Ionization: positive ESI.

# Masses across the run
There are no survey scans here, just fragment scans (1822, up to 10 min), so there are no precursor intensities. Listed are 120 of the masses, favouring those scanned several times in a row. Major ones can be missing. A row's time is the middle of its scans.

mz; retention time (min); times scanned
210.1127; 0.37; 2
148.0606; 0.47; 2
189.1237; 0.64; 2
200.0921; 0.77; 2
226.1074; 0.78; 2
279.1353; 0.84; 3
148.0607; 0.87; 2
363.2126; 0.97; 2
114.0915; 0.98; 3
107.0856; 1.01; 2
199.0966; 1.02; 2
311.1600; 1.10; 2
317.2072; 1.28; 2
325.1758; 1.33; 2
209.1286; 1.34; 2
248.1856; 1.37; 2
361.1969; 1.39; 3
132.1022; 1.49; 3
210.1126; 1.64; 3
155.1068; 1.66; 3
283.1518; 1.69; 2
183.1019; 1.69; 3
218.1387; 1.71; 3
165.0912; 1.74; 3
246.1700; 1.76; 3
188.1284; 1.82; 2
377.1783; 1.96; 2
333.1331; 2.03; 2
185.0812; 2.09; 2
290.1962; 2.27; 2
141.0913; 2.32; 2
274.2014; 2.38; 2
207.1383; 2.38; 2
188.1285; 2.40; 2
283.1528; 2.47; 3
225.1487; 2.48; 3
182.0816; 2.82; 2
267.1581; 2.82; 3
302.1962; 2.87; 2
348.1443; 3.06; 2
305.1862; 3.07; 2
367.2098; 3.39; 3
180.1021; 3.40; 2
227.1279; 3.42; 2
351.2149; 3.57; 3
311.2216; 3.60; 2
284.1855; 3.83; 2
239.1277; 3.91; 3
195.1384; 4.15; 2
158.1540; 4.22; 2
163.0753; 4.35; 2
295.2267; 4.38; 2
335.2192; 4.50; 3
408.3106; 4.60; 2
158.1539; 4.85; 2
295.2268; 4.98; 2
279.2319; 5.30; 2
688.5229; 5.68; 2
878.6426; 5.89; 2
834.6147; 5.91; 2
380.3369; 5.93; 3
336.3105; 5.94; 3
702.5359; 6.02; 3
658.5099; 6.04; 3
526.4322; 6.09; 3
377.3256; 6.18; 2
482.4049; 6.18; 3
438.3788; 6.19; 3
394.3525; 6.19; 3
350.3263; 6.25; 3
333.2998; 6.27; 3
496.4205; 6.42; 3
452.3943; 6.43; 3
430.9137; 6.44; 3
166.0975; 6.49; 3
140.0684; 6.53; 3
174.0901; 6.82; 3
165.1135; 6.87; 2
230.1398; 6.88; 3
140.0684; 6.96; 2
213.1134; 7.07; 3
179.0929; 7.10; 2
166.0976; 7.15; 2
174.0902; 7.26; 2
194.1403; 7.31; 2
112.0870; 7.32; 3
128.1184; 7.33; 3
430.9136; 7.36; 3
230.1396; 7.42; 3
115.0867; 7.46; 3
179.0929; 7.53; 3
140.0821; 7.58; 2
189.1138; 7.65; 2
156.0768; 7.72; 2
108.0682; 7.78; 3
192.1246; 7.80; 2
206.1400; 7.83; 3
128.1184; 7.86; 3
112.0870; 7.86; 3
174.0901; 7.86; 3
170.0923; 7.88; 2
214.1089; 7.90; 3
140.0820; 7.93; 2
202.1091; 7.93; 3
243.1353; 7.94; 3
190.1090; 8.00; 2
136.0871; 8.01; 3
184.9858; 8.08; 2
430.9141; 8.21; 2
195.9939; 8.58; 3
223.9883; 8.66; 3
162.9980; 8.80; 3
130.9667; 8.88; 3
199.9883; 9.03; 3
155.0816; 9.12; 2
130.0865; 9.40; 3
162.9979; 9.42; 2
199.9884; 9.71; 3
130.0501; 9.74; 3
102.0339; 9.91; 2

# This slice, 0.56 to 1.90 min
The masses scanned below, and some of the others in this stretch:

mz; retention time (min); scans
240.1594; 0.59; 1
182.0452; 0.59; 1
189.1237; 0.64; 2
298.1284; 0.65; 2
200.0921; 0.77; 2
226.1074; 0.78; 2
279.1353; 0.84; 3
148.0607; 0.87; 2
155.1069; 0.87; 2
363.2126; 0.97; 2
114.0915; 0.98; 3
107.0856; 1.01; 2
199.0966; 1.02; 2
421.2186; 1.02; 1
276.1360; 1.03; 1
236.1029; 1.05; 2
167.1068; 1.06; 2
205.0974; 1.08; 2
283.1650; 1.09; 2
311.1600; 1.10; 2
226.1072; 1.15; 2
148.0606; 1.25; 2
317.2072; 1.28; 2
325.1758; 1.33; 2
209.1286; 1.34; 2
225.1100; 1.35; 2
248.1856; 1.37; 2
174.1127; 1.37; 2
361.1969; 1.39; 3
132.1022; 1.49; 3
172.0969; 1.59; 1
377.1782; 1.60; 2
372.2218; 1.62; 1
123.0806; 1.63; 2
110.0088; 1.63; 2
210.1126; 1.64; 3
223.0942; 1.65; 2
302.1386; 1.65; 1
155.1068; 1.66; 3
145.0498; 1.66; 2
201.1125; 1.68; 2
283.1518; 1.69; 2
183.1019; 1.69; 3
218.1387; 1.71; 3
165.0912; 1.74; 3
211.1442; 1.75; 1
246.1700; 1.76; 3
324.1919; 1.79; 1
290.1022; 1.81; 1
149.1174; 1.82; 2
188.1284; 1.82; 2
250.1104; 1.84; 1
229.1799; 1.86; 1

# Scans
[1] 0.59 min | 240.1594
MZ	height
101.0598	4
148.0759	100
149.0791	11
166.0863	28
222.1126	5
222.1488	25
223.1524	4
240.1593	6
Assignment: Best structure, with high confidence: Salbutamol, CC(C)(C)NCC(O)c1ccc(O)c(CO)c1 (C13H21NO3, [M+H]+). Some main peaks are unassigned, so the spectrum may be mixed.

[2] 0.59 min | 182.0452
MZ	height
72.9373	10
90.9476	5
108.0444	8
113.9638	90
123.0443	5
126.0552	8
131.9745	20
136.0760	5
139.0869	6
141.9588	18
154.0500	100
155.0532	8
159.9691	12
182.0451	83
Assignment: Ion formula probably C8H8NO4+.

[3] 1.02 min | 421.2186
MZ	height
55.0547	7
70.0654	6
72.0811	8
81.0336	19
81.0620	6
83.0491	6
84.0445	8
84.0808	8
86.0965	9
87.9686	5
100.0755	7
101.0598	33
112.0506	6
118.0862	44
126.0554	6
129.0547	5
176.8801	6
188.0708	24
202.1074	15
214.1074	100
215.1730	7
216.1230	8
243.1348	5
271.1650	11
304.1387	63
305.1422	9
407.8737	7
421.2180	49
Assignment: By mass alone: 129.0547 C6H9O3+, 126.0554 C6H8NO2+, 118.0862 C5H12NO2+, 112.0506 C4H6N3O+, 101.0598 C5H9O2+, 100.0755 C5H10NO+, 86.0965 C5H12N+, 84.0808 C5H10N+, 84.0445 C4H6NO+, 83.0491 C5H7O+, 81.0336 C5H5O+, 72.0811 C4H10N+, 70.0654 C4H8N+, 55.0547 C4H7+. Candidate ion formulas, none certain: C18H33N2O9+ 0.37.

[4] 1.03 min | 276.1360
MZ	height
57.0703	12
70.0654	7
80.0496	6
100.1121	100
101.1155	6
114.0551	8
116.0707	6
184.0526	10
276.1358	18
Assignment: By mass alone: 116.0707 C5H10NO2+, 114.0551 C5H8NO2+, 100.1121 C6H14N+, 80.0496 C5H6N+, 70.0654 C4H8N+, 57.0703 C4H9+. Candidate ion formulas, none certain: C12H23NO4P+ 0.45.

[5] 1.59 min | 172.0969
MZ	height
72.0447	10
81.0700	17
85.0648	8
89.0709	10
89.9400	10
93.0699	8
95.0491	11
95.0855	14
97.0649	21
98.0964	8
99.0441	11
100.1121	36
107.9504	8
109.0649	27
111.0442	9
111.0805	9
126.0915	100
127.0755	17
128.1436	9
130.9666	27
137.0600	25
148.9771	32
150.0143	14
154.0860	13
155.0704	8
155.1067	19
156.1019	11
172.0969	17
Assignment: The ion is C8H14NO3+. Confidence 0.98.
Annotated peaks:
  m/z 172.0969 precursor
  m/z 155.0704 C8H11O3+
  m/z 154.0860 C8H12NO2+
  m/z 137.0600 C8H9O2+
  m/z 127.0755 C7H11O2+
  m/z 126.0915 C7H12NO+
  m/z 111.0805 C7H11O+
  m/z 111.0442 C6H7O2+
  m/z 109.0649 C7H9O+
  m/z 100.1121 C6H14N+
  m/z 99.0441 C5H7O2+
  m/z 98.0964 C6H12N+
  m/z 97.0649 C6H9O+
  m/z 95.0855 C7H11+
  m/z 95.0491 C6H7O+
  m/z 93.0699 C7H9+
  m/z 85.0648 C5H9O+
  m/z 81.0700 C6H9+
  m/z 72.0447 C3H6NO+

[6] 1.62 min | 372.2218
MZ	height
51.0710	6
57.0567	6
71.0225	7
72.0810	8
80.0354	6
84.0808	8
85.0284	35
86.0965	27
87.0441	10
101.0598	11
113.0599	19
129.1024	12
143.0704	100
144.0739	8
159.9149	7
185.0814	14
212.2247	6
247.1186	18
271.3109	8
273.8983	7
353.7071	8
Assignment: By mass alone: 143.0704 C7H11O3+, 129.1024 C6H13N2O+, 113.0599 C6H9O2+, 101.0598 C5H9O2+, 87.0441 C4H7O2+, 86.0965 C5H12N+, 85.0284 C4H5O2+, 84.0808 C5H10N+, 72.0810 C4H10N+. Possible markers: 86.0965 (leucine or isoleucine immonium).

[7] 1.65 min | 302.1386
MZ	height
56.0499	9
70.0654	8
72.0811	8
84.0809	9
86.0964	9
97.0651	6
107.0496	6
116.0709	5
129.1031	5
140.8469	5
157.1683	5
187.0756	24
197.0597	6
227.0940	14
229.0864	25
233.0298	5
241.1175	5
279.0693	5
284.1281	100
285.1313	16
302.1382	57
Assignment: Likely formula C17H19NO4 ([M+H]+, ion C17H20NO4+). Confidence 0.96. Likely class: Phenanthrenes and derivatives.
Annotated peaks:
  m/z 302.1382 precursor
  m/z 284.1281 C17H18NO3+
  m/z 229.0864 C14H13O3+
  m/z 227.0940 C14H13NO2+•
  m/z 197.0597 C13H9O2+
  m/z 187.0756 C12H11O2+
  m/z 116.0709 C5H10NO2+
  m/z 107.0496 C7H7O+
  m/z 97.0651 C6H9O+
  m/z 86.0964 C5H12N+
  m/z 84.0809 C5H10N+
  m/z 72.0811 C4H10N+
  m/z 70.0654 C4H8N+
  m/z 56.0499 C3H6N+
Ranked candidates for C17H19NO4 [M+H]+:
  Noroxycodone, COc1ccc2c3c1OC1C(=O)CCC4(O)C(C2)NCCC314 (0.42)
  Oxymorphone, CN1CCC23c4c5ccc(O)c4OC2C(=O)CCC3(O)C1C5 (0.09)
  COc1ccc2c3c1OC1C(=O)CCC4C(NCCC314)C2O (0.08)
  COc1ccc2c3c1OC1C(O)CCC4(O)C5N(C)C25CC314 (0.06)
  CC1CC(=O)C2Oc3c(O)ccc4c3C23CCNC(C4)C13O (0.05)
  something else (0.30)

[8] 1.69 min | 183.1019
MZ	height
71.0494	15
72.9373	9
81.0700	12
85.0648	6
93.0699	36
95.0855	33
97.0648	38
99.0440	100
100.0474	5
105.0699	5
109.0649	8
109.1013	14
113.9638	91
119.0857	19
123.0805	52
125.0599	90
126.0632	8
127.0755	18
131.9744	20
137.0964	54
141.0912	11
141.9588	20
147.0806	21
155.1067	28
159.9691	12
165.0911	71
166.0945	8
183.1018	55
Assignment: Likely formula C10H14O3 ([M+H]+, ion C10H15O3+). Confidence 0.85.
Annotated peaks:
  m/z 183.1018 precursor
  m/z 165.0911 C10H13O2+
  m/z 155.1067 C9H15O2+
  m/z 147.0806 C10H11O+
  m/z 141.0912 C8H13O2+
  m/z 137.0964 C9H13O+
  m/z 127.0755 C7H11O2+
  m/z 125.0599 C7H9O2+
  m/z 123.0805 C8H11O+
  m/z 119.0857 C9H11+
  m/z 109.1013 C8H13+
  m/z 109.0649 C7H9O+
  m/z 105.0699 C8H9+
  m/z 99.0440 C5H7O2+
  m/z 97.0648 C6H9O+
  m/z 95.0855 C7H11+
  m/z 93.0699 C7H9+
  m/z 85.0648 C5H9O+
  m/z 81.0700 C6H9+
  m/z 71.0494 C4H7O+

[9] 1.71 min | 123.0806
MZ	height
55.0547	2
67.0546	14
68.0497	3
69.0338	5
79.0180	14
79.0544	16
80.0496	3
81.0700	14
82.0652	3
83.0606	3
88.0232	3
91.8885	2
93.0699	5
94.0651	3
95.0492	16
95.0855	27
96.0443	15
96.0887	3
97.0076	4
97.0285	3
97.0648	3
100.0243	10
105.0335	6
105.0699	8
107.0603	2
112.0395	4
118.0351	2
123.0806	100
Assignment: Likely formula C8H10O ([M+H]+, ion C8H11O+). Confidence 0.81.
Annotated peaks:
  m/z 123.0806 precursor
  m/z 105.0699 C8H9+
  m/z 97.0648 C6H9O+
  m/z 95.0855 C7H11+
  m/z 95.0492 C6H7O+
  m/z 93.0699 C7H9+
  m/z 81.0700 C6H9+
  m/z 79.0544 C6H7+
  m/z 79.0180 C5H3O+
  m/z 69.0338 C4H5O+
  m/z 67.0546 C5H7+
  m/z 55.0547 C4H7+
Ranked candidates for C8H10O [M+H]+:
  1-Phenylethanol, CC(O)c1ccccc1 (0.12)
  2-Phenylethanol, OCCc1ccccc1 (0.05)
  2-Methylbenzyl alcohol, Cc1ccccc1CO (0.05)
  something else (0.78)

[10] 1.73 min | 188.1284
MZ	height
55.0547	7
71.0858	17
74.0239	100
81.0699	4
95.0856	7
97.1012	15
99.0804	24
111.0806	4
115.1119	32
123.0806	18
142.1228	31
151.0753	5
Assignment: [M+H]+ of C9H17NO3, probably 2-amino-4-oxononanoic acid, CCCCCC(=O)CC(N)C(=O)O. Confidence 0.70. Likely class: Carboxylic acids and derivatives.
Annotated peaks:
  m/z 142.1228 C8H16NO+
  m/z 123.0806 C8H11O+
  m/z 115.1119 C7H15O+
  m/z 111.0806 C7H11O+
  m/z 99.0804 C6H11O+
  m/z 97.1012 C7H13+
  m/z 95.0856 C7H11+
  m/z 81.0699 C6H9+
  m/z 74.0239 C2H4NO2+
  m/z 71.0858 C5H11+
  m/z 55.0547 C4H7+
Ranked candidates for C9H17NO3 [M+H]+:
  2-amino-4-oxononanoic acid, CCCCCC(=O)CC(N)C(=O)O (0.70)
  something else (0.30)

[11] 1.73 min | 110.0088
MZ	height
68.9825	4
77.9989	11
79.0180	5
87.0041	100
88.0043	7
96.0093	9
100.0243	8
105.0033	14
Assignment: Likely magnesium adduct ion: MgC3H4NO2+. Confidence 0.94.

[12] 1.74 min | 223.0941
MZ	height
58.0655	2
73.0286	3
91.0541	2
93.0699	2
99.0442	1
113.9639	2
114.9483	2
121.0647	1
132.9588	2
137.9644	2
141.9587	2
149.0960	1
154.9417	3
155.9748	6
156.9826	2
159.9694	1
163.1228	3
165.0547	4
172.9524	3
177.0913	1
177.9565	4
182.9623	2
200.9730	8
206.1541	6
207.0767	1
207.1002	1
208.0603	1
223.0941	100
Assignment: Ion formula probably C10H16NaO4+.

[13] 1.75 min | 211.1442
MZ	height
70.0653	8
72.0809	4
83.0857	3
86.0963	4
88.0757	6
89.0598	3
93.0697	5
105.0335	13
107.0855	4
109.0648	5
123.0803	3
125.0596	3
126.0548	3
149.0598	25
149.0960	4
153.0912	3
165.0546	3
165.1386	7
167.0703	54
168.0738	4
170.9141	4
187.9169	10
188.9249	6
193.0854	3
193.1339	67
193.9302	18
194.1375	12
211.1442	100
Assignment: The ion is C11H19N2O2+.

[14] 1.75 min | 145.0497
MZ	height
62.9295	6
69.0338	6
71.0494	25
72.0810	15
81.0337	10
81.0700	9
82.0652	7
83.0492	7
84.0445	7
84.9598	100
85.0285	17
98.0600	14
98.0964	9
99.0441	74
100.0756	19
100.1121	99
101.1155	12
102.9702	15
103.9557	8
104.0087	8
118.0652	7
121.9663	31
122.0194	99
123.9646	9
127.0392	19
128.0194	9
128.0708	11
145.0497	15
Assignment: The ion is C6H9O4+. Some main peaks are unassigned, so the spectrum may be mixed.

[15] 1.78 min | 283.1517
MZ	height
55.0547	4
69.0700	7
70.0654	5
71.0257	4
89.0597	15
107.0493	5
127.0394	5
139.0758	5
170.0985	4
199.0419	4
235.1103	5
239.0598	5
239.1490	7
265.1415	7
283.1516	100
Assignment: Precursor loses H2O to 265.1415. By mass alone: 89.0597 C4H9O2+, 70.0654 C4H8N+, 69.0700 C5H9+, 55.0547 C4H7+. Possible markers: 89.0597 (polyethylene glycol unit), 70.0654 (proline immonium).

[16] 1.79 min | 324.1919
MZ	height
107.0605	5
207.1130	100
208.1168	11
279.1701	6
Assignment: Ion formula probably C16H26N3O4+. Confidence 0.79.
Annotated peaks:
  m/z 279.1701 C15H23N2O3+
  m/z 207.1130 C11H15N2O2+
  m/z 107.0605 C6H7N2+

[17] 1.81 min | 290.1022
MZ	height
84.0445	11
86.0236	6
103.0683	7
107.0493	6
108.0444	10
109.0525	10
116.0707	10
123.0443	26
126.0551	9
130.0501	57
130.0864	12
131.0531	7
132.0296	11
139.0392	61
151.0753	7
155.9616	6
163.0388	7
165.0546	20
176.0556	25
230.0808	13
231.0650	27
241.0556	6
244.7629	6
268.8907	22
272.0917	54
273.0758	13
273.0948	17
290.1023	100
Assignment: The ion is C15H16NO5+. Confidence 0.99.
Annotated peaks:
  m/z 290.1023 precursor
  m/z 273.0758 C15H13O5+
  m/z 272.0917 C15H14NO4+
  m/z 231.0650 C13H11O4+
  m/z 230.0808 C13H12NO3+
  m/z 176.0556 C6H10NO5+
  m/z 165.0546 C9H9O3+
  m/z 163.0388 C9H7O3+
  m/z 151.0753 C9H11O2+
  m/z 139.0392 C7H7O3+
  m/z 132.0296 C4H6NO4+
  m/z 130.0501 C5H8NO3+
  m/z 126.0551 C6H8NO2+
  m/z 123.0443 C7H7O2+
  m/z 116.0707 C5H10NO2+
  m/z 109.0525 C6H7NO+•
  m/z 108.0444 C6H6NO+
  m/z 107.0493 C7H7O+
  m/z 86.0236 C3H4NO2+
  m/z 84.0445 C4H6NO+

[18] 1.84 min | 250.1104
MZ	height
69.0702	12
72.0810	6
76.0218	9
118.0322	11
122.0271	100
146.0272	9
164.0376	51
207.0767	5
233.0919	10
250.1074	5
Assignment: Likely formula C10H19NO4S ([M+H]+, ion C10H20NO4S+). Confidence 0.95.
Annotated peaks:
  m/z 164.0376 C5H10NO3S+
  m/z 146.0272 C5H8NO2S+
  m/z 122.0271 C3H8NO2S+
  m/z 118.0322 C4H8NOS+
  m/z 76.0218 C2H6NS+
  m/z 72.0810 C4H10N+
  m/z 69.0702 C5H9+
Ranked candidates for C10H19NO4S [M+H]+:
  N-acetylfelinine*, CC(=O)NC(CSC(C)(C)CCO)C(=O)O (0.17)
  CC(=O)NC(CSCCC(C)(C)O)C(=O)O (0.04)
  something else (0.79)

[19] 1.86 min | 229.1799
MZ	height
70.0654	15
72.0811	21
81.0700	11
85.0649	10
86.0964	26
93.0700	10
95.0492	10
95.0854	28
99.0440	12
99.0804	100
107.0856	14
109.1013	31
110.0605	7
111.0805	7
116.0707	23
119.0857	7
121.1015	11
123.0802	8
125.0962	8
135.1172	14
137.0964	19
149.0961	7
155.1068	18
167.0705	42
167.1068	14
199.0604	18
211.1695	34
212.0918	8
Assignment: Precursor loses H2O to 211.1695. By mass alone: 155.1068 C9H15O2+, 125.0962 C8H13O+, 111.0805 C7H11O+, 109.1013 C8H13+, 99.0804 C6H11O+, 99.0440 C5H7O2+, 95.0854 C7H11+, 85.0649 C5H9O+, 81.0700 C6H9+.

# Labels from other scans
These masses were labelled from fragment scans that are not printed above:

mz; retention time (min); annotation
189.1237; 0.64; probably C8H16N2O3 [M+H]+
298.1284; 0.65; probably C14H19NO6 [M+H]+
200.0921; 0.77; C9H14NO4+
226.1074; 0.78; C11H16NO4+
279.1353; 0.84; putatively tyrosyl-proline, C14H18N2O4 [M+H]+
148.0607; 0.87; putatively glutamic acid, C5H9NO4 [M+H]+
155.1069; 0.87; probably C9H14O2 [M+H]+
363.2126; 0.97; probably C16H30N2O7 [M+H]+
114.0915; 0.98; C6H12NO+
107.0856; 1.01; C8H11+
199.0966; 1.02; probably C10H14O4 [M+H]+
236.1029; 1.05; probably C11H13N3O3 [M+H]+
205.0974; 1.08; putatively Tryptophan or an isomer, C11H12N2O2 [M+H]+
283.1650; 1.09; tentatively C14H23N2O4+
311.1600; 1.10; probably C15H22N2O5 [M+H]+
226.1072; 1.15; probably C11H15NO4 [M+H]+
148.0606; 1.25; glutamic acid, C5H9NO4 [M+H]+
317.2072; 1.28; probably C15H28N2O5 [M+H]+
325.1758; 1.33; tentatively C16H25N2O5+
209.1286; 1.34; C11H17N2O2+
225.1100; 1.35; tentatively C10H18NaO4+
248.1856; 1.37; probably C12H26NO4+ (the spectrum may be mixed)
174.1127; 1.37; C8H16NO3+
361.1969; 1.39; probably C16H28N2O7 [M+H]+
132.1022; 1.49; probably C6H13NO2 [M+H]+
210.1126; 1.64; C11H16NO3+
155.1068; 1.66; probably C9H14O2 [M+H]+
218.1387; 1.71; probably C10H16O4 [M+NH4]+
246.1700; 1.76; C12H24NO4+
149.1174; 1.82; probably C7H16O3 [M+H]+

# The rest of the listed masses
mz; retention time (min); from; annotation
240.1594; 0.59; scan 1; likely Salbutamol, C13H21NO3 [M+H]+ (the spectrum may be mixed)
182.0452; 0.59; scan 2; tentatively C8H8NO4+
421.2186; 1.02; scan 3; no label
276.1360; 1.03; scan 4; no label
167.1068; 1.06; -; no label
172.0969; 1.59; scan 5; C8H14NO3+
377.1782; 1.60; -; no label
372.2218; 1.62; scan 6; no label
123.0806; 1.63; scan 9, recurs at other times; probably C8H10O [M+H]+ (perhaps background, or a peak's tail)
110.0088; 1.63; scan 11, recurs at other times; probably a magnesium adduct ion (perhaps background, or a peak's tail)
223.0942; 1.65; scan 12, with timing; probably [M+Na]+ of the molecule that gives 218.1387 (C10H16O4)
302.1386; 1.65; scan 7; probably C17H19NO4 [M+H]+
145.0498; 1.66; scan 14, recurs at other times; probably C6H9O4+ (the spectrum may be mixed) (perhaps background, or a peak's tail)
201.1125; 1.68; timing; probably [M+H]+ of the molecule that gives 218.1387 (C10H16O4)
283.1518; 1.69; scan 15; no label
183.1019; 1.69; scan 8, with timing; probably [M+H-H2O]+ of the molecule that gives 218.1387 (C10H16O4)
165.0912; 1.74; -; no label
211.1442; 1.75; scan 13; probably C11H19N2O2+
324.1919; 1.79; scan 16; tentatively C16H26N3O4+
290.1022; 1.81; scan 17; C15H16NO5+
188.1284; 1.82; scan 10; likely 2-amino-4-oxononanoic acid, C9H17NO3 [M+H]+
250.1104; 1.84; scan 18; probably C10H19NO4S [M+H]+
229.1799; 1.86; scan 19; no label

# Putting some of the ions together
- At 1.71 min, 4 masses probably come from one molecule, C10H16O4: 218.1387 [M+NH4]+, 201.1125 [M+H]+, 223.0942 [M+Na]+ and 183.1019 [M+H-H2O]+.